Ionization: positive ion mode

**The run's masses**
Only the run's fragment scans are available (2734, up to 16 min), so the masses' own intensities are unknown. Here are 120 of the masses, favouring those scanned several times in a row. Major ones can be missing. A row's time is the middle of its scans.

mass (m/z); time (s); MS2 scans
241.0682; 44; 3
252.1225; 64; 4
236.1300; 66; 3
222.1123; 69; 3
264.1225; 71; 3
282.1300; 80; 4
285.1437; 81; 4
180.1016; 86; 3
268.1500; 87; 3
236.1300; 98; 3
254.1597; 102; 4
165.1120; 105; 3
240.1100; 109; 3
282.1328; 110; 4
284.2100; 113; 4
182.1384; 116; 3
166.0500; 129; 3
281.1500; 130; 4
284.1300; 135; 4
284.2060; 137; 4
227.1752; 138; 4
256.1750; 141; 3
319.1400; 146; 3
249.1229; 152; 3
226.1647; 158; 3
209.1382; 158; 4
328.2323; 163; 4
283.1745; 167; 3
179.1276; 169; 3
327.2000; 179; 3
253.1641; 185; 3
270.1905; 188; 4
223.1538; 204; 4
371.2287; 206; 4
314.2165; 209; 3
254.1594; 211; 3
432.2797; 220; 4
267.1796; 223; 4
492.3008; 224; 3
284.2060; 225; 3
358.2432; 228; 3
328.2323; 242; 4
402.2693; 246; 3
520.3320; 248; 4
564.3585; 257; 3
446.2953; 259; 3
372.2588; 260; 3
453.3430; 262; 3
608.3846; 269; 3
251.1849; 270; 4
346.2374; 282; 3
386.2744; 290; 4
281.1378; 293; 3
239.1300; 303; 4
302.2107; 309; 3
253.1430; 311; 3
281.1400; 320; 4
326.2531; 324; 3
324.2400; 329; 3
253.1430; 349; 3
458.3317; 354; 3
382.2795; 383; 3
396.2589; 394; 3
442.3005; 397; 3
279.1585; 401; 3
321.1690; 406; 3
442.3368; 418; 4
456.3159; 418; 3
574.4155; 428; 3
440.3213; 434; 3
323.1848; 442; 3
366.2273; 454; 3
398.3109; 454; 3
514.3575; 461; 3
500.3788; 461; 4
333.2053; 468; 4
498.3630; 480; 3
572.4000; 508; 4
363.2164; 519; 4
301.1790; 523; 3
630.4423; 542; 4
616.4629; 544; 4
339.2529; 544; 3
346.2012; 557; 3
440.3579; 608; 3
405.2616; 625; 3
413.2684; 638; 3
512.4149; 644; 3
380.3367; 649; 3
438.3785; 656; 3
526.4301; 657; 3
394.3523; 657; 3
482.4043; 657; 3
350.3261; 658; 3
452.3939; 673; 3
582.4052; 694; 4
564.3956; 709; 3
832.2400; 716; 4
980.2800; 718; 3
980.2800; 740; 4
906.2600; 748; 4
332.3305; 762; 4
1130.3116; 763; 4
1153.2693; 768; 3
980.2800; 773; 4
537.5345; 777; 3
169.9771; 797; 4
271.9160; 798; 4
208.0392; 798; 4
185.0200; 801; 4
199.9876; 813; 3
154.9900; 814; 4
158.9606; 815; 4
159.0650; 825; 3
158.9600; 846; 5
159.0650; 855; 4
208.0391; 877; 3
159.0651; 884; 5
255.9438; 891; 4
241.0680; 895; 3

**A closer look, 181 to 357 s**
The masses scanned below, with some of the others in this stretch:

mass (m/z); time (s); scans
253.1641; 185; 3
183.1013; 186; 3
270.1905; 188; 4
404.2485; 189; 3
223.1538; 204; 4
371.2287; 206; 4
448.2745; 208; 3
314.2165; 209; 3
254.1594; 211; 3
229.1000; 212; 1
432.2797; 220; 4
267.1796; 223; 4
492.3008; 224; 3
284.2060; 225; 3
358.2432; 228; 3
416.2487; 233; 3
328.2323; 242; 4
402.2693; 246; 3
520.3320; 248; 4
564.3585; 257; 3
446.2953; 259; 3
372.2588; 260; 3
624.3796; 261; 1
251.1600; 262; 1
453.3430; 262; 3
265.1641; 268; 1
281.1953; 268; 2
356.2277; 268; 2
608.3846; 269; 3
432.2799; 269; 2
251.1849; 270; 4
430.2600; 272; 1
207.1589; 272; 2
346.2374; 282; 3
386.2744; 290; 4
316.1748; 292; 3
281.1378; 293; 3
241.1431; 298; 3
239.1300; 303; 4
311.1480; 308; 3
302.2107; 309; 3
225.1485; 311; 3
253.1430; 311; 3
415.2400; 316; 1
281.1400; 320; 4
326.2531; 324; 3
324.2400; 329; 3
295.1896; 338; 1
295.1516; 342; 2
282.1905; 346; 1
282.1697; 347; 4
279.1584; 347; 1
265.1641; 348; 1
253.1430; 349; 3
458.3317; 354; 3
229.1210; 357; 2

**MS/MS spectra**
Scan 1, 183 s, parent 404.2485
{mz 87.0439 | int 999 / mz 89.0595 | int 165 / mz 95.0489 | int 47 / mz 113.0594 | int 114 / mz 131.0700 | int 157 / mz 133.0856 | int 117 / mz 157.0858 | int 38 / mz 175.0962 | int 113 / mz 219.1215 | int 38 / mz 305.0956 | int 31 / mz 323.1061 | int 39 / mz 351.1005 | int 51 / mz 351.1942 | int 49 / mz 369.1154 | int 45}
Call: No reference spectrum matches. No formula scored well. Low-mass fragments fit 131.0700 C6H11O3+, 113.0594 C6H9O2+, 89.0595 C4H9O2+, 87.0439 C4H7O2+. Possible markers: 89.0595 (polyethylene glycol unit).

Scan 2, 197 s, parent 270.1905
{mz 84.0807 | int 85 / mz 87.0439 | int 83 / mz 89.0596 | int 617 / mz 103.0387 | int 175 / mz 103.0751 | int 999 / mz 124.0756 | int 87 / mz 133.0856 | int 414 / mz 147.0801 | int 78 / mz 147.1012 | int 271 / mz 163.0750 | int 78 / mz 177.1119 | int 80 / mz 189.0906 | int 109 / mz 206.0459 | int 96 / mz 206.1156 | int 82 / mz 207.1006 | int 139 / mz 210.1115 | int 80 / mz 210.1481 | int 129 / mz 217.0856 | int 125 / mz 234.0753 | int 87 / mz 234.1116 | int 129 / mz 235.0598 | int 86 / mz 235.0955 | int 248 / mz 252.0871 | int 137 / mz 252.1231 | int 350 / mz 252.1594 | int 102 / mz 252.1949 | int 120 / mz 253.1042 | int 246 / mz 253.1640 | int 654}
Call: [M+NH4]+ of C11H24O6; best candidate, uncertain: 2,5,8,11,14-Pentaoxahexadecan-16-ol, COCCOCCOCCOCCOCCO.
Peaks:
  253.1640 C11H25O6+ (loss of NH3)
  177.1119 C8H17O4+
  147.1012 C7H15O3+
  147.0801 C10H11O+
  103.0751 C5H11O2+
  103.0387 C4H7O3+
  89.0596 C4H9O2+
  87.0439 C4H7O2+
Possible structures for C11H24O6 [M+NH4]+ (probability):
  2,5,8,11,14-Pentaoxahexadecan-16-ol, COCCOCCOCCOCCOCCO (63%)
  none of these (37%)

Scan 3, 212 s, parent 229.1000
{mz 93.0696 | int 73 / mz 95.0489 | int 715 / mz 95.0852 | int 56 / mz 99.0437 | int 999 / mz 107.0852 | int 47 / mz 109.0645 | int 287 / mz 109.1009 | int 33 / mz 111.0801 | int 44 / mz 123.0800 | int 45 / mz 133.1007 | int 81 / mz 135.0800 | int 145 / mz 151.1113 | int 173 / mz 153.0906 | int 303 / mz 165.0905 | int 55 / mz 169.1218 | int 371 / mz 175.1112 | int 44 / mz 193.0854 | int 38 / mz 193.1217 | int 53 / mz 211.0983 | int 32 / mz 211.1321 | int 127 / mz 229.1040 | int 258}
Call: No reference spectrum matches. No formula scored well. Low-mass fragments fit 169.1218 C10H17O2+, 151.1113 C10H15O+, 135.0800 C9H11O+, 109.0645 C7H9O+, 99.0437 C5H7O2+, 95.0852 C7H11+, 95.0489 C6H7O+, 93.0696 C7H9+.

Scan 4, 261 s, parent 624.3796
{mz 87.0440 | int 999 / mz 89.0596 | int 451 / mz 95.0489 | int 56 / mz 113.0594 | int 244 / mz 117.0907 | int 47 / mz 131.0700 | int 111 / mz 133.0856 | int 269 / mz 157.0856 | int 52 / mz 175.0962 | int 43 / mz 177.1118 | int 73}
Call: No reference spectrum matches. No formula scored well. Low-mass fragments fit 157.0856 C8H13O3+, 131.0700 C6H11O3+, 113.0594 C6H9O2+, 95.0489 C6H7O+, 89.0596 C4H9O2+, 87.0440 C4H7O2+. Possible markers: 89.0596 (polyethylene glycol unit).

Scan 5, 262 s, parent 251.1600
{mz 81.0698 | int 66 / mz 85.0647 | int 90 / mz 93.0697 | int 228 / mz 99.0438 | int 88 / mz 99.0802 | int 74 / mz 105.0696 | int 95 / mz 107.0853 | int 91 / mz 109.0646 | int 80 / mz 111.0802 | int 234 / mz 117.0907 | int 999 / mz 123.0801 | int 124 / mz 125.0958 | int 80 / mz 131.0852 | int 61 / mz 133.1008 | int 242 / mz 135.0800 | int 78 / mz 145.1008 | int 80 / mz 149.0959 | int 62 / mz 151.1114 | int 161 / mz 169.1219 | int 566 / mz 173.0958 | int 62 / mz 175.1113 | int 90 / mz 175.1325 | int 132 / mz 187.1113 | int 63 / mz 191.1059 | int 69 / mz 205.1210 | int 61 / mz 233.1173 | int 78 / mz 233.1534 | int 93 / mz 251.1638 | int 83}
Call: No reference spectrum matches. No formula scored well. Low-mass fragments fit 169.1219 C10H17O2+, 125.0958 C8H13O+, 117.0907 C6H13O2+, 111.0802 C7H11O+, 99.0802 C6H11O+, 99.0438 C5H7O2+, 85.0647 C5H9O+, 81.0698 C6H9+.

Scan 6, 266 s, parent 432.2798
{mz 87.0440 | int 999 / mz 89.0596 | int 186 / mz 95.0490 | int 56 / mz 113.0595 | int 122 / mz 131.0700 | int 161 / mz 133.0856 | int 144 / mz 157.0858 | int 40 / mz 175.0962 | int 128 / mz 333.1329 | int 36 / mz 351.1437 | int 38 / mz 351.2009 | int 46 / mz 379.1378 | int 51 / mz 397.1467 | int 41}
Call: [M+NH4]+ of C18H38O10, probably Nonaethylene glycol, OCCOCCOCCOCCOCCOCCOCCOCCOCCO. Class: Organooxygen compounds.
Peaks:
  351.2009 C16H31O8+
  175.0962 C8H15O4+
  131.0700 C6H11O3+
  113.0595 C6H9O2+
  95.0490 C6H7O+
  89.0596 C4H9O2+ (*CCOCCO)
  87.0440 C4H7O2+
Possible structures for C18H38O10 [M+NH4]+ (probability):
  Nonaethylene glycol, OCCOCCOCCOCCOCCOCCOCCOCCOCCO (77%)
  none of these (23%)

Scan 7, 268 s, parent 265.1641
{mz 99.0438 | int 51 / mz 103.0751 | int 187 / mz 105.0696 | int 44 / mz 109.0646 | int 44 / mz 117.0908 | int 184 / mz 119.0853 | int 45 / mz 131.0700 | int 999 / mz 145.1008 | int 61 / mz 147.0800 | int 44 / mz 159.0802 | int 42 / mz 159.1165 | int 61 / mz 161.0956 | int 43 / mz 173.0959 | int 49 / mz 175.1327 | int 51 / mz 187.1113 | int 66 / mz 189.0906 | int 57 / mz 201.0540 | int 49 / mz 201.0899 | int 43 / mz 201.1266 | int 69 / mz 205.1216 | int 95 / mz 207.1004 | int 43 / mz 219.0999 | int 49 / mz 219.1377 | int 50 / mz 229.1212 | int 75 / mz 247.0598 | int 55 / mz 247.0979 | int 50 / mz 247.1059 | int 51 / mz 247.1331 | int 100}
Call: The ion is C12H25O6+. This scan alone may not settle the call.
Peaks:
  175.1327 C9H19O3+ (loss of C3H6O3)
  161.0956 C11H13O+
  147.0800 C10H11O+
  131.0700 C6H11O3+
  119.0853 C9H11+
  117.0908 C6H13O2+
  109.0646 C7H9O+
  105.0696 C8H9+
  103.0751 C5H11O2+
  99.0438 C5H7O2+
Possible structures for C12H24O6 [M+H]+ (probability):
  18-Crown-6, C1COCCOCCOCCOCCOCCO1 (16%)
  CC(O)COC(C)COC(C)COC(C)C(=O)O (in silico) (3%)
  2-[2-(2-hydroxypropoxy)propoxy]propyl 2-hydroxypropanoate, CC(O)COC(C)COC(C)COC(=O)C(C)O (3%)
  none of these (78%)

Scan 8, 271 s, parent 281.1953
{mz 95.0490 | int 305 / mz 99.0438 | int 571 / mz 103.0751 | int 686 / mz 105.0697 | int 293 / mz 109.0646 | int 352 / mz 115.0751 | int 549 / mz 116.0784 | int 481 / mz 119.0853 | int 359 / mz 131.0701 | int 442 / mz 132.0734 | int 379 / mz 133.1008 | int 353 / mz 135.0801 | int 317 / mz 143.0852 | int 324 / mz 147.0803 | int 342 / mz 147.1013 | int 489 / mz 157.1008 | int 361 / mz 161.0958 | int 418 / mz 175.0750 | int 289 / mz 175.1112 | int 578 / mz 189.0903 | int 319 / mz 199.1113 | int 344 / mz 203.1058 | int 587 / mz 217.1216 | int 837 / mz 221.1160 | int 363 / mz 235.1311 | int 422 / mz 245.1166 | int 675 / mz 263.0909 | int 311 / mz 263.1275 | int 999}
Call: Best ion formula, uncertain: C13H29O6+.

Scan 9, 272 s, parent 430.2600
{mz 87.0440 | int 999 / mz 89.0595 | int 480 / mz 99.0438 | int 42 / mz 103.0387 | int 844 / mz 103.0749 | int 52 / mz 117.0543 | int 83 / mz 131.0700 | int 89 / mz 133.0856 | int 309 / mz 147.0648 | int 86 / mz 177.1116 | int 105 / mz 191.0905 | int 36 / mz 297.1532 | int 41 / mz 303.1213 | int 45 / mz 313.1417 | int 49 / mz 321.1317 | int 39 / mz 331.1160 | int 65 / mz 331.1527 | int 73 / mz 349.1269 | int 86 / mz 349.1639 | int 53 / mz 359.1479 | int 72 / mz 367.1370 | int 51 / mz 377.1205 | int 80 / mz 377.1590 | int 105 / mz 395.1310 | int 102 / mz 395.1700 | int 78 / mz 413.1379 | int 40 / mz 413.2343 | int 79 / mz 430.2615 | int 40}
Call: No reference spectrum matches. Candidate ion formulas, none certain: C25H36NO5+ 0.24. Low-mass fragments fit 131.0700 C6H11O3+, 117.0543 C5H9O3+, 103.0749 C5H11O2+, 103.0387 C4H7O3+, 89.0595 C4H9O2+, 87.0440 C4H7O2+. Possible markers: 89.0595 (polyethylene glycol unit).

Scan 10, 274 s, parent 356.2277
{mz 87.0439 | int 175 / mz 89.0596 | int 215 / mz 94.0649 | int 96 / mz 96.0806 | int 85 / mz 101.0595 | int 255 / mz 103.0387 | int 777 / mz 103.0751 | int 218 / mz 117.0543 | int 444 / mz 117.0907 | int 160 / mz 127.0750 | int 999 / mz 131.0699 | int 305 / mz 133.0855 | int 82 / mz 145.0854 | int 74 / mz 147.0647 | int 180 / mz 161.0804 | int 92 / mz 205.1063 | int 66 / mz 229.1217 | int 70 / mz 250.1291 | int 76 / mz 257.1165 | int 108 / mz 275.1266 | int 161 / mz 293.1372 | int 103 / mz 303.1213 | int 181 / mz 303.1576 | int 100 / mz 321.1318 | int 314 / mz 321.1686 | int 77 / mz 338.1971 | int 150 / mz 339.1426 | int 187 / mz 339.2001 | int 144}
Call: C15H34NO8+; most likely C15H30O8 as [M+NH4]+. No structure assigned.
Peaks:
  339.2001 C15H31O8+ (loss of NH3)
  161.0804 C7H13O4+
  147.0647 C6H11O4+
  131.0699 C6H11O3+
  127.0750 C7H11O2+
  117.0907 C6H13O2+
  117.0543 C5H9O3+
  103.0751 C5H11O2+
  103.0387 C4H7O3+
  101.0595 C5H9O2+
  89.0596 C4H9O2+
  87.0439 C4H7O2+

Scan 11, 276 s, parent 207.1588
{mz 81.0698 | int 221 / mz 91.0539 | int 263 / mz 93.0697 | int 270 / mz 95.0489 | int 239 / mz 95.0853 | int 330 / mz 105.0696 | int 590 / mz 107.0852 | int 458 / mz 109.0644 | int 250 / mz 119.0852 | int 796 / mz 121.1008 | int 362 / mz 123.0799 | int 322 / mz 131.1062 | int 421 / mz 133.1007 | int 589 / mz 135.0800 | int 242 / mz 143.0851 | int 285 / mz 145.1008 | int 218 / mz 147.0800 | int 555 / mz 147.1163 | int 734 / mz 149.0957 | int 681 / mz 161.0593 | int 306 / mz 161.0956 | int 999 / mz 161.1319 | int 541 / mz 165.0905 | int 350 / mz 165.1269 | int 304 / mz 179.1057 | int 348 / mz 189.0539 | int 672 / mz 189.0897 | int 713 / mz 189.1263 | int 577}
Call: C10H23O4+; most likely C10H22O4 as [M+H]+. No structure assigned.

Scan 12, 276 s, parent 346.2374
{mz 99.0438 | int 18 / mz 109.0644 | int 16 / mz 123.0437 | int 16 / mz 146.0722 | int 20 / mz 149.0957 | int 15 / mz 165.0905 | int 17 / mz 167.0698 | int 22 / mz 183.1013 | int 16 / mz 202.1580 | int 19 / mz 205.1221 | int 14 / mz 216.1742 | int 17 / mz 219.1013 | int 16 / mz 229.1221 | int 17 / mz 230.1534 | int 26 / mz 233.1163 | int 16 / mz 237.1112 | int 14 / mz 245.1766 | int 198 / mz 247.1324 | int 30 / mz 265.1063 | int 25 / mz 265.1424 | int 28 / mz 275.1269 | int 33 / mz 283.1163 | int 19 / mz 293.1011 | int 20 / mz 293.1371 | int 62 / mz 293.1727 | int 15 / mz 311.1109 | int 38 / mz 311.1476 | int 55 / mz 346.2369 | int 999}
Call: Best ion formula, uncertain: C21H32NO3+. This scan alone may not settle the call.
Peaks:
  346.2369 C21H32NO3+ (precursor)
  247.1324 C15H19O3+ (loss of C6H13N)
  245.1766 C16H23NO+•
  233.1163 C14H17O3+
  230.1534 C15H20NO+
  229.1221 C15H17O2+
  219.1013 C13H15O3+
  216.1742 C15H22N+
  205.1221 C13H17O2+
  202.1580 C14H20N+
  183.1013 C10H15O3+
  167.0698 C9H11O3+
  165.0905 C10H13O2+
  149.0957 C10H13O+
  146.0722 C10H10O+•
  123.0437 C7H7O2+
  109.0644 C7H9O+
  99.0438 C5H7O2+

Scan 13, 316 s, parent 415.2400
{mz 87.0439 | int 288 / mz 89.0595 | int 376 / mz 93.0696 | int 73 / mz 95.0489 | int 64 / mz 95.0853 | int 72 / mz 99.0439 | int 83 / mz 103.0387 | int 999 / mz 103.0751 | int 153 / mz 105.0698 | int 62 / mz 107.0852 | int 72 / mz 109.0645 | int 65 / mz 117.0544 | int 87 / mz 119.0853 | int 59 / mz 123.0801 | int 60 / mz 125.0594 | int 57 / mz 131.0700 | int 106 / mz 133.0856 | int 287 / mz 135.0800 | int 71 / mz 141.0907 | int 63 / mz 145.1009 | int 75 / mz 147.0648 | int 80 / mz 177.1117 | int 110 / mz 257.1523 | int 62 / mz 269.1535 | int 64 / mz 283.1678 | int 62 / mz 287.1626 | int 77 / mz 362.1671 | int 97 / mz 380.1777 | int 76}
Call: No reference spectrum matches. No formula scored well. Low-mass fragments fit 141.0907 C8H13O2+, 135.0800 C9H11O+, 131.0700 C6H11O3+, 125.0594 C7H9O2+, 123.0801 C8H11O+, 119.0853 C9H11+, 117.0544 C5H9O3+, 109.0645 C7H9O+, 107.0852 C8H11+, 105.0698 C8H9+, 103.0751 C5H11O2+, 103.0387 C4H7O3+, 99.0439 C5H7O2+, 95.0853 C7H11+, 95.0489 C6H7O+, 93.0696 C7H9+, 89.0595 C4H9O2+, 87.0439 C4H7O2+. Possible markers: 89.0595 (polyethylene glycol unit).

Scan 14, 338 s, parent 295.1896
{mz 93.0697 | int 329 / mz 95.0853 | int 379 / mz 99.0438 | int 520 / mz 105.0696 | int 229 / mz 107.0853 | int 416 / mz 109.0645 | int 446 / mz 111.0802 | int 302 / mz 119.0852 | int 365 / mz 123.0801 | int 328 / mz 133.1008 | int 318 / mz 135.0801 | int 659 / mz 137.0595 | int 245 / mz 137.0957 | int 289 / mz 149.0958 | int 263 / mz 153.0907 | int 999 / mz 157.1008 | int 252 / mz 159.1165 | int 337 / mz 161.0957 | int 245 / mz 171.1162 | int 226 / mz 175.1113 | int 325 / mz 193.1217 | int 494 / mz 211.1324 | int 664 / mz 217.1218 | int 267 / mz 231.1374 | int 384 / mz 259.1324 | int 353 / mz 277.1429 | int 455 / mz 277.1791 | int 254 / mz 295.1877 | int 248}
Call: C17H27O4+; most likely C17H26O4 as [M+H]+. No structure assigned.
Peaks:
  295.1877 C17H27O4+ (precursor)
  277.1791 C17H25O3+ (loss of H2O)
  231.1374 C15H19O2+
  217.1218 C14H17O2+
  211.1324 C12H19O3+ (loss of C5H8O)
  193.1217 C12H17O2+
  175.1113 C12H15O+
  161.0957 C11H13O+
  157.1008 C12H13+
  153.0907 C9H13O2+
  149.0958 C10H13O+
  137.0957 C9H13O+
  137.0595 C8H9O2+
  135.0801 C9H11O+
  123.0801 C8H11O+
  119.0852 C9H11+
  111.0802 C7H11O+
  109.0645 C7H9O+
  107.0853 C8H11+
  105.0696 C8H9+
  99.0438 C5H7O2+
  95.0853 C7H11+
  93.0697 C7H9+

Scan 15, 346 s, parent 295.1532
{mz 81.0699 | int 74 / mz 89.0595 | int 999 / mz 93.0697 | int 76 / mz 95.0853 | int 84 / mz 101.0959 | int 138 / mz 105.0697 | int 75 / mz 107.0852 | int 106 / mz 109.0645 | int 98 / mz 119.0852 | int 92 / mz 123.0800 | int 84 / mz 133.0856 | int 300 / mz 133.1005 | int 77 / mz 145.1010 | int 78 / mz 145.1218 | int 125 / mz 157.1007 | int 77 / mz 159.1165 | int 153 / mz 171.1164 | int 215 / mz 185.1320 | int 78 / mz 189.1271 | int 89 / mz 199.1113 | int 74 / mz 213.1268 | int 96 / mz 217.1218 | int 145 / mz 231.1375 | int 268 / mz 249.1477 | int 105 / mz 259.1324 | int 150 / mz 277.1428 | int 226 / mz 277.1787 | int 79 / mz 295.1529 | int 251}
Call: C16H23O5+; most likely C16H22O5 as [M+H]+. No structure assigned.
Peaks:
  295.1529 C16H23O5+ (precursor)
  277.1428 C16H21O4+ (loss of H2O)
  259.1324 C16H19O3+ (loss of 2 H2O)
  249.1477 C15H21O3+ (loss of CH2O2)
  231.1375 C15H19O2+ (loss of CH2O2 + H2O)
  217.1218 C14H17O2+ (loss of C2H6O3)
  213.1268 C15H17O+
  199.1113 C14H15O+
  189.1271 C13H17O+
  185.1320 C14H17+
  171.1164 C13H15+
  157.1007 C12H13+
  145.1218 C8H17O2+
  123.0800 C8H11O+
  119.0852 C9H11+
  109.0645 C7H9O+
  107.0852 C8H11+
  105.0697 C8H9+
  101.0959 C6H13O+
  95.0853 C7H11+
  93.0697 C7H9+
  89.0595 C4H9O2+
  81.0699 C6H9+

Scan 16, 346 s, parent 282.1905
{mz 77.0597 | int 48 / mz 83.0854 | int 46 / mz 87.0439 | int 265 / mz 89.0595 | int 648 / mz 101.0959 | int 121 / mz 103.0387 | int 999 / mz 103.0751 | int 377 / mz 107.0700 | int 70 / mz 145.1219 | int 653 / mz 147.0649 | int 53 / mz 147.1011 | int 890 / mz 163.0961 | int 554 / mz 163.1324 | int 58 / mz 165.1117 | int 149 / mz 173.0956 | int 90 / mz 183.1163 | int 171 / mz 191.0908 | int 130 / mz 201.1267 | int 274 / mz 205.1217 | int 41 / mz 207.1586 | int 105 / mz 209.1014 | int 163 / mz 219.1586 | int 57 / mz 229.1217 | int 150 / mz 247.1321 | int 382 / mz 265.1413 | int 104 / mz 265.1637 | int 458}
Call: [M+NH4]+ of C12H24O6; best candidate, uncertain: 2-[2-[2-(2-butoxyethoxy)ethoxy]ethoxy]acetic acid, CCCCOCCOCCOCCOCC(=O)O. Class: Carboxylic acids and derivatives.
Peaks:
  265.1637 C12H25O6+ (loss of NH3)
  219.1586 C11H23O4+ (loss of CH5NO2)
  209.1014 C8H17O6+ (loss of C4H11N)
  207.1586 C10H23O4+ (loss of C2H5NO2)
  165.1117 C7H17O4+
  163.1324 C8H19O3+
  163.0961 C7H15O4+
  147.1011 C7H15O3+
  147.0649 C6H11O4+
  145.1219 C8H17O2+
  107.0700 C4H11O3+
  103.0751 C5H11O2+
  103.0387 C4H7O3+
  101.0959 C6H13O+
  89.0595 C4H9O2+
  87.0439 C4H7O2+
  83.0854 C6H11+
  77.0597 C3H9O2+
Possible structures for C12H24O6 [M+NH4]+ (probability):
  2-[2-[2-(2-butoxyethoxy)ethoxy]ethoxy]acetic acid, CCCCOCCOCCOCCOCC(=O)O (50%)
  none of these (50%)

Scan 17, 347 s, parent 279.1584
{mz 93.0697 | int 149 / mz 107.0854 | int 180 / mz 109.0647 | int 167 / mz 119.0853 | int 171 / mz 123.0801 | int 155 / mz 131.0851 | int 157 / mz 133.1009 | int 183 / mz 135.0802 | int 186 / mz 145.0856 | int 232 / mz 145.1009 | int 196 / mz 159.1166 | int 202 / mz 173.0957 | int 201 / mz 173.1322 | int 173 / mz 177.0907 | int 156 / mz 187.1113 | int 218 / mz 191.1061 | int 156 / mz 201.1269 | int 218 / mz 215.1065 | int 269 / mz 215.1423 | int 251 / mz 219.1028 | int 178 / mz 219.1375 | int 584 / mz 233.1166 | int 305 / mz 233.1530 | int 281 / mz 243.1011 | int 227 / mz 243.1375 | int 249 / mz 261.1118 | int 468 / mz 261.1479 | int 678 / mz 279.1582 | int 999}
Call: The ion is C16H23O4+.
Peaks:
  279.1582 C16H23O4+ (precursor)
  261.1479 C16H21O3+ (loss of H2O)
  243.1375 C16H19O2+ (loss of 2 H2O)
  233.1530 C15H21O2+ (loss of CH2O2)
  233.1166 C14H17O3+ (loss of C2H6O)
  219.1375 C14H19O2+ (loss of C2H4O2)
  215.1423 C15H19O+ (loss of CH2O2 + H2O)
  215.1065 C14H15O2+
  201.1269 C14H17O+ (loss of C2H6O3)
  191.1061 C12H15O2+ (loss of C4H8O2)
  187.1113 C13H15O+ (loss of C3H8O3)
  177.0907 C11H13O2+
  173.1322 C13H17+
  173.0957 C12H13O+
  135.0802 C9H11O+
  131.0851 C10H11+
  123.0801 C8H11O+
  119.0853 C9H11+
  109.0647 C7H9O+
  107.0854 C8H11+
  93.0697 C7H9+

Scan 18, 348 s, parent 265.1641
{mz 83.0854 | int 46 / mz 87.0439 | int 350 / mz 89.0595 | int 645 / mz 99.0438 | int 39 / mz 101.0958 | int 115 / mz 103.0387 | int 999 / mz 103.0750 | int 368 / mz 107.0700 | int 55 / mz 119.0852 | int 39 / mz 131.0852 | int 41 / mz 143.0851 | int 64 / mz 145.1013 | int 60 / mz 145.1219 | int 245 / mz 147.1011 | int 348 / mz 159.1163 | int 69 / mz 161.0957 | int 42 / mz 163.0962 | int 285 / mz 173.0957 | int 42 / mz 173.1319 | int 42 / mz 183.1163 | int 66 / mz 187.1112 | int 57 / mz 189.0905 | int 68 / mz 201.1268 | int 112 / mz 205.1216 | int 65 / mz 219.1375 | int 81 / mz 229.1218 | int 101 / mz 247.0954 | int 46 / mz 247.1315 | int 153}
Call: Elutes with scan 16, and together they fit one molecule, C12H24O6, as [M+NH4]+ there and [M+H]+ here. The ion is then C12H25O6+.
Peaks:
  163.0962 C7H15O4+
  161.0957 C11H13O+
  147.1011 C7H15O3+
  145.1219 C8H17O2+
  143.0851 C11H11+
  131.0852 C10H11+
  107.0700 C4H11O3+
  103.0750 C5H11O2+
  103.0387 C4H7O3+
  101.0958 C6H13O+
  89.0595 C4H9O2+
  87.0439 C4H7O2+
  83.0854 C6H11+
Possible structures for C12H24O6 [M+H]+ (probability):
  2-[2-[2-(2-butoxyethoxy)ethoxy]ethoxy]acetic acid, CCCCOCCOCCOCCOCC(=O)O (18%)
  none of these (82%)

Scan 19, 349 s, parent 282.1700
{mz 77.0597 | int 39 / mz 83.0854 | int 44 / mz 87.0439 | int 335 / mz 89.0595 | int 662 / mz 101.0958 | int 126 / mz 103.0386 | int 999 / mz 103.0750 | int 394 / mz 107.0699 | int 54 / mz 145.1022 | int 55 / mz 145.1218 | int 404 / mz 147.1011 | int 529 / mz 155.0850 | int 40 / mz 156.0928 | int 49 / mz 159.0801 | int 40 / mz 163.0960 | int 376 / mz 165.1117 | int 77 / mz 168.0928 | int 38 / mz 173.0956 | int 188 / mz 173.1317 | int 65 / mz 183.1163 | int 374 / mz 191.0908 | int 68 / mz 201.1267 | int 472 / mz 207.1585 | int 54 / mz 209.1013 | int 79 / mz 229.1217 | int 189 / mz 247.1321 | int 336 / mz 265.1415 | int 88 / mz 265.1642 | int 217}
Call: C15H24NO4+; most likely C15H20O4 as [M+NH4]+. No structure assigned.
Peaks:
  247.1321 C15H19O3+ (loss of H2O + NH3)
  229.1217 C15H17O2+ (loss of 2 H2O + NH3)
  201.1267 C14H17O+
  183.1163 C14H15+
  173.1317 C13H17+
  173.0956 C12H13O+
  165.1117 C7H17O4+
  163.0960 C7H15O4+
  155.0850 C12H11+
  147.1011 C7H15O3+
  145.1218 C8H17O2+
  107.0699 C4H11O3+
  103.0750 C5H11O2+
  103.0386 C4H7O3+
  101.0958 C6H13O+
  87.0439 C4H7O2+
  83.0854 C6H11+

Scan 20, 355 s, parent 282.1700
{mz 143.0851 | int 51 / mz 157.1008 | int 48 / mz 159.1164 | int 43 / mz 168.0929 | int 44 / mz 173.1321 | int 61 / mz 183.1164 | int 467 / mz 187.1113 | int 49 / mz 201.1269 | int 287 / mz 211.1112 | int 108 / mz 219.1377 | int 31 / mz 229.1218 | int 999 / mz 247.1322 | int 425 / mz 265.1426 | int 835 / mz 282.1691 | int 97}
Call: The ion is C15H24NO4+. Class: Prenol lipids.
Peaks:
  282.1691 C15H24NO4+ (precursor)
  265.1426 C15H21O4+ (loss of NH3)
  247.1322 C15H19O3+ (loss of H2O + NH3)
  229.1218 C15H17O2+ (loss of 2 H2O + NH3)
  211.1112 C15H15O+
  201.1269 C14H17O+
  187.1113 C13H15O+
  183.1164 C14H15+
  173.1321 C13H17+
  157.1008 C12H13+
  143.0851 C11H11+

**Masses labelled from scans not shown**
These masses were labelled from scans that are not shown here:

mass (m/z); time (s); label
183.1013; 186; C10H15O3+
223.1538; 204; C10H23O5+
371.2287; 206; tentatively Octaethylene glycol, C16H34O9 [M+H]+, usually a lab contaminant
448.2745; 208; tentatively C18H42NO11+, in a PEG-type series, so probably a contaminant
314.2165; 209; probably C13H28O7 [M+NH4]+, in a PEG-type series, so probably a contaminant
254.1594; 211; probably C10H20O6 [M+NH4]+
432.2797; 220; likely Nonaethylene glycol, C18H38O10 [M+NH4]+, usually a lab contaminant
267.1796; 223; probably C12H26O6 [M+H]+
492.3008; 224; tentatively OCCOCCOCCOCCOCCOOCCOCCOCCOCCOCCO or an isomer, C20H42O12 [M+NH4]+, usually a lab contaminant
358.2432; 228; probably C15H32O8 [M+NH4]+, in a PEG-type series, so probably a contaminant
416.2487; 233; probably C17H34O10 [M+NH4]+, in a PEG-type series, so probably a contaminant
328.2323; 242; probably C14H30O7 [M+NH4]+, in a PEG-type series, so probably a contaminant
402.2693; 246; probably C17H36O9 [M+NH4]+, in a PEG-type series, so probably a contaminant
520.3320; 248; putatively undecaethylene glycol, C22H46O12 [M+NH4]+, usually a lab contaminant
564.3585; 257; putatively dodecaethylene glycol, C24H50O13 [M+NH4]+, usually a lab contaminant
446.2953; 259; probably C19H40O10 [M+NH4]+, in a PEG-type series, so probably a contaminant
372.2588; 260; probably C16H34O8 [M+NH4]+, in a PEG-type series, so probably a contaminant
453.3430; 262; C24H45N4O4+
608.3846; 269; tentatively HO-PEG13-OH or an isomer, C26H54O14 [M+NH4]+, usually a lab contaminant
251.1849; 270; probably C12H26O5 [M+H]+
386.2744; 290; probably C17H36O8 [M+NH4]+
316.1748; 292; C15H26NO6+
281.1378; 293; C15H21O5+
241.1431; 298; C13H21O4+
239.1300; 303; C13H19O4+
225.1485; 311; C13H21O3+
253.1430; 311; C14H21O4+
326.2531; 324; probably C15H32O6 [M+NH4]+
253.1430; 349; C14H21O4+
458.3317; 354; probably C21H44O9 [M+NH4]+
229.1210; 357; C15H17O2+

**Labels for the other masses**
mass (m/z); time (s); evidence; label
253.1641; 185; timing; probably [M+H]+ of the molecule that gives 270.1905 (tentatively 2,5,8,11,14-Pentaoxahexadecan-16-ol), usually a lab contaminant
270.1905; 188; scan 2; tentatively 2,5,8,11,14-Pentaoxahexadecan-16-ol, C11H24O6 [M+NH4]+, usually a lab contaminant
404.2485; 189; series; probably an ethoxylated polymer, one of a series with steps of C2H4O
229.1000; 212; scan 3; unknown
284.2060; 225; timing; probably [M+NH4]+ of the molecule that gives 267.1796 (C12H26O6)
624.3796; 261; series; probably an ethoxylated polymer, one of a series with steps of C2H4O
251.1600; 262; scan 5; unknown
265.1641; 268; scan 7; probably C12H25O6+
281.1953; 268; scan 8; tentatively C13H29O6+
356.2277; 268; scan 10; probably C15H30O8 [M+NH4]+
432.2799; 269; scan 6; likely Nonaethylene glycol, C18H38O10 [M+NH4]+, usually a lab contaminant
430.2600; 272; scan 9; unknown
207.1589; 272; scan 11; probably C10H22O4 [M+H]+
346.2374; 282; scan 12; tentatively C21H32NO3+
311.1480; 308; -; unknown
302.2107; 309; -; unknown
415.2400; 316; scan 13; unknown
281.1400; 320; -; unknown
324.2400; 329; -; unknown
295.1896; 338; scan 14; probably C17H26O4 [M+H]+
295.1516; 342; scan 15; probably C16H22O5 [M+H]+
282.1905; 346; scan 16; tentatively 2-[2-[2-(2-butoxyethoxy)ethoxy]ethoxy]acetic acid, C12H24O6 [M+NH4]+, usually a lab contaminant
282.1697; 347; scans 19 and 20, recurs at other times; probably C15H20O4 [M+NH4]+ (perhaps background, or a peak's tail)
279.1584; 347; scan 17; C16H23O4+
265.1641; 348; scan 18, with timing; probably [M+H]+ of the molecule that gives 282.1905 (C12H24O6), usually a lab contaminant

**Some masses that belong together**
- At 188 s, 2 masses probably come from one molecule, tentatively 2,5,8,11,14-Pentaoxahexadecan-16-ol (C11H24O6), usually a lab contaminant: 270.1905 [M+NH4]+ and 253.1641 [M+H]+.
- At 223 s, 2 masses probably come from one molecule, C12H26O6: 267.1796 [M+H]+ and 284.2060 [M+NH4]+.
- At 346 s, 2 masses probably come from one molecule, tentatively 2-[2-[2-(2-butoxyethoxy)ethoxy]ethoxy]acetic acid (C12H24O6), usually a lab contaminant: 282.1905 [M+NH4]+ and 265.1641 [M+H]+.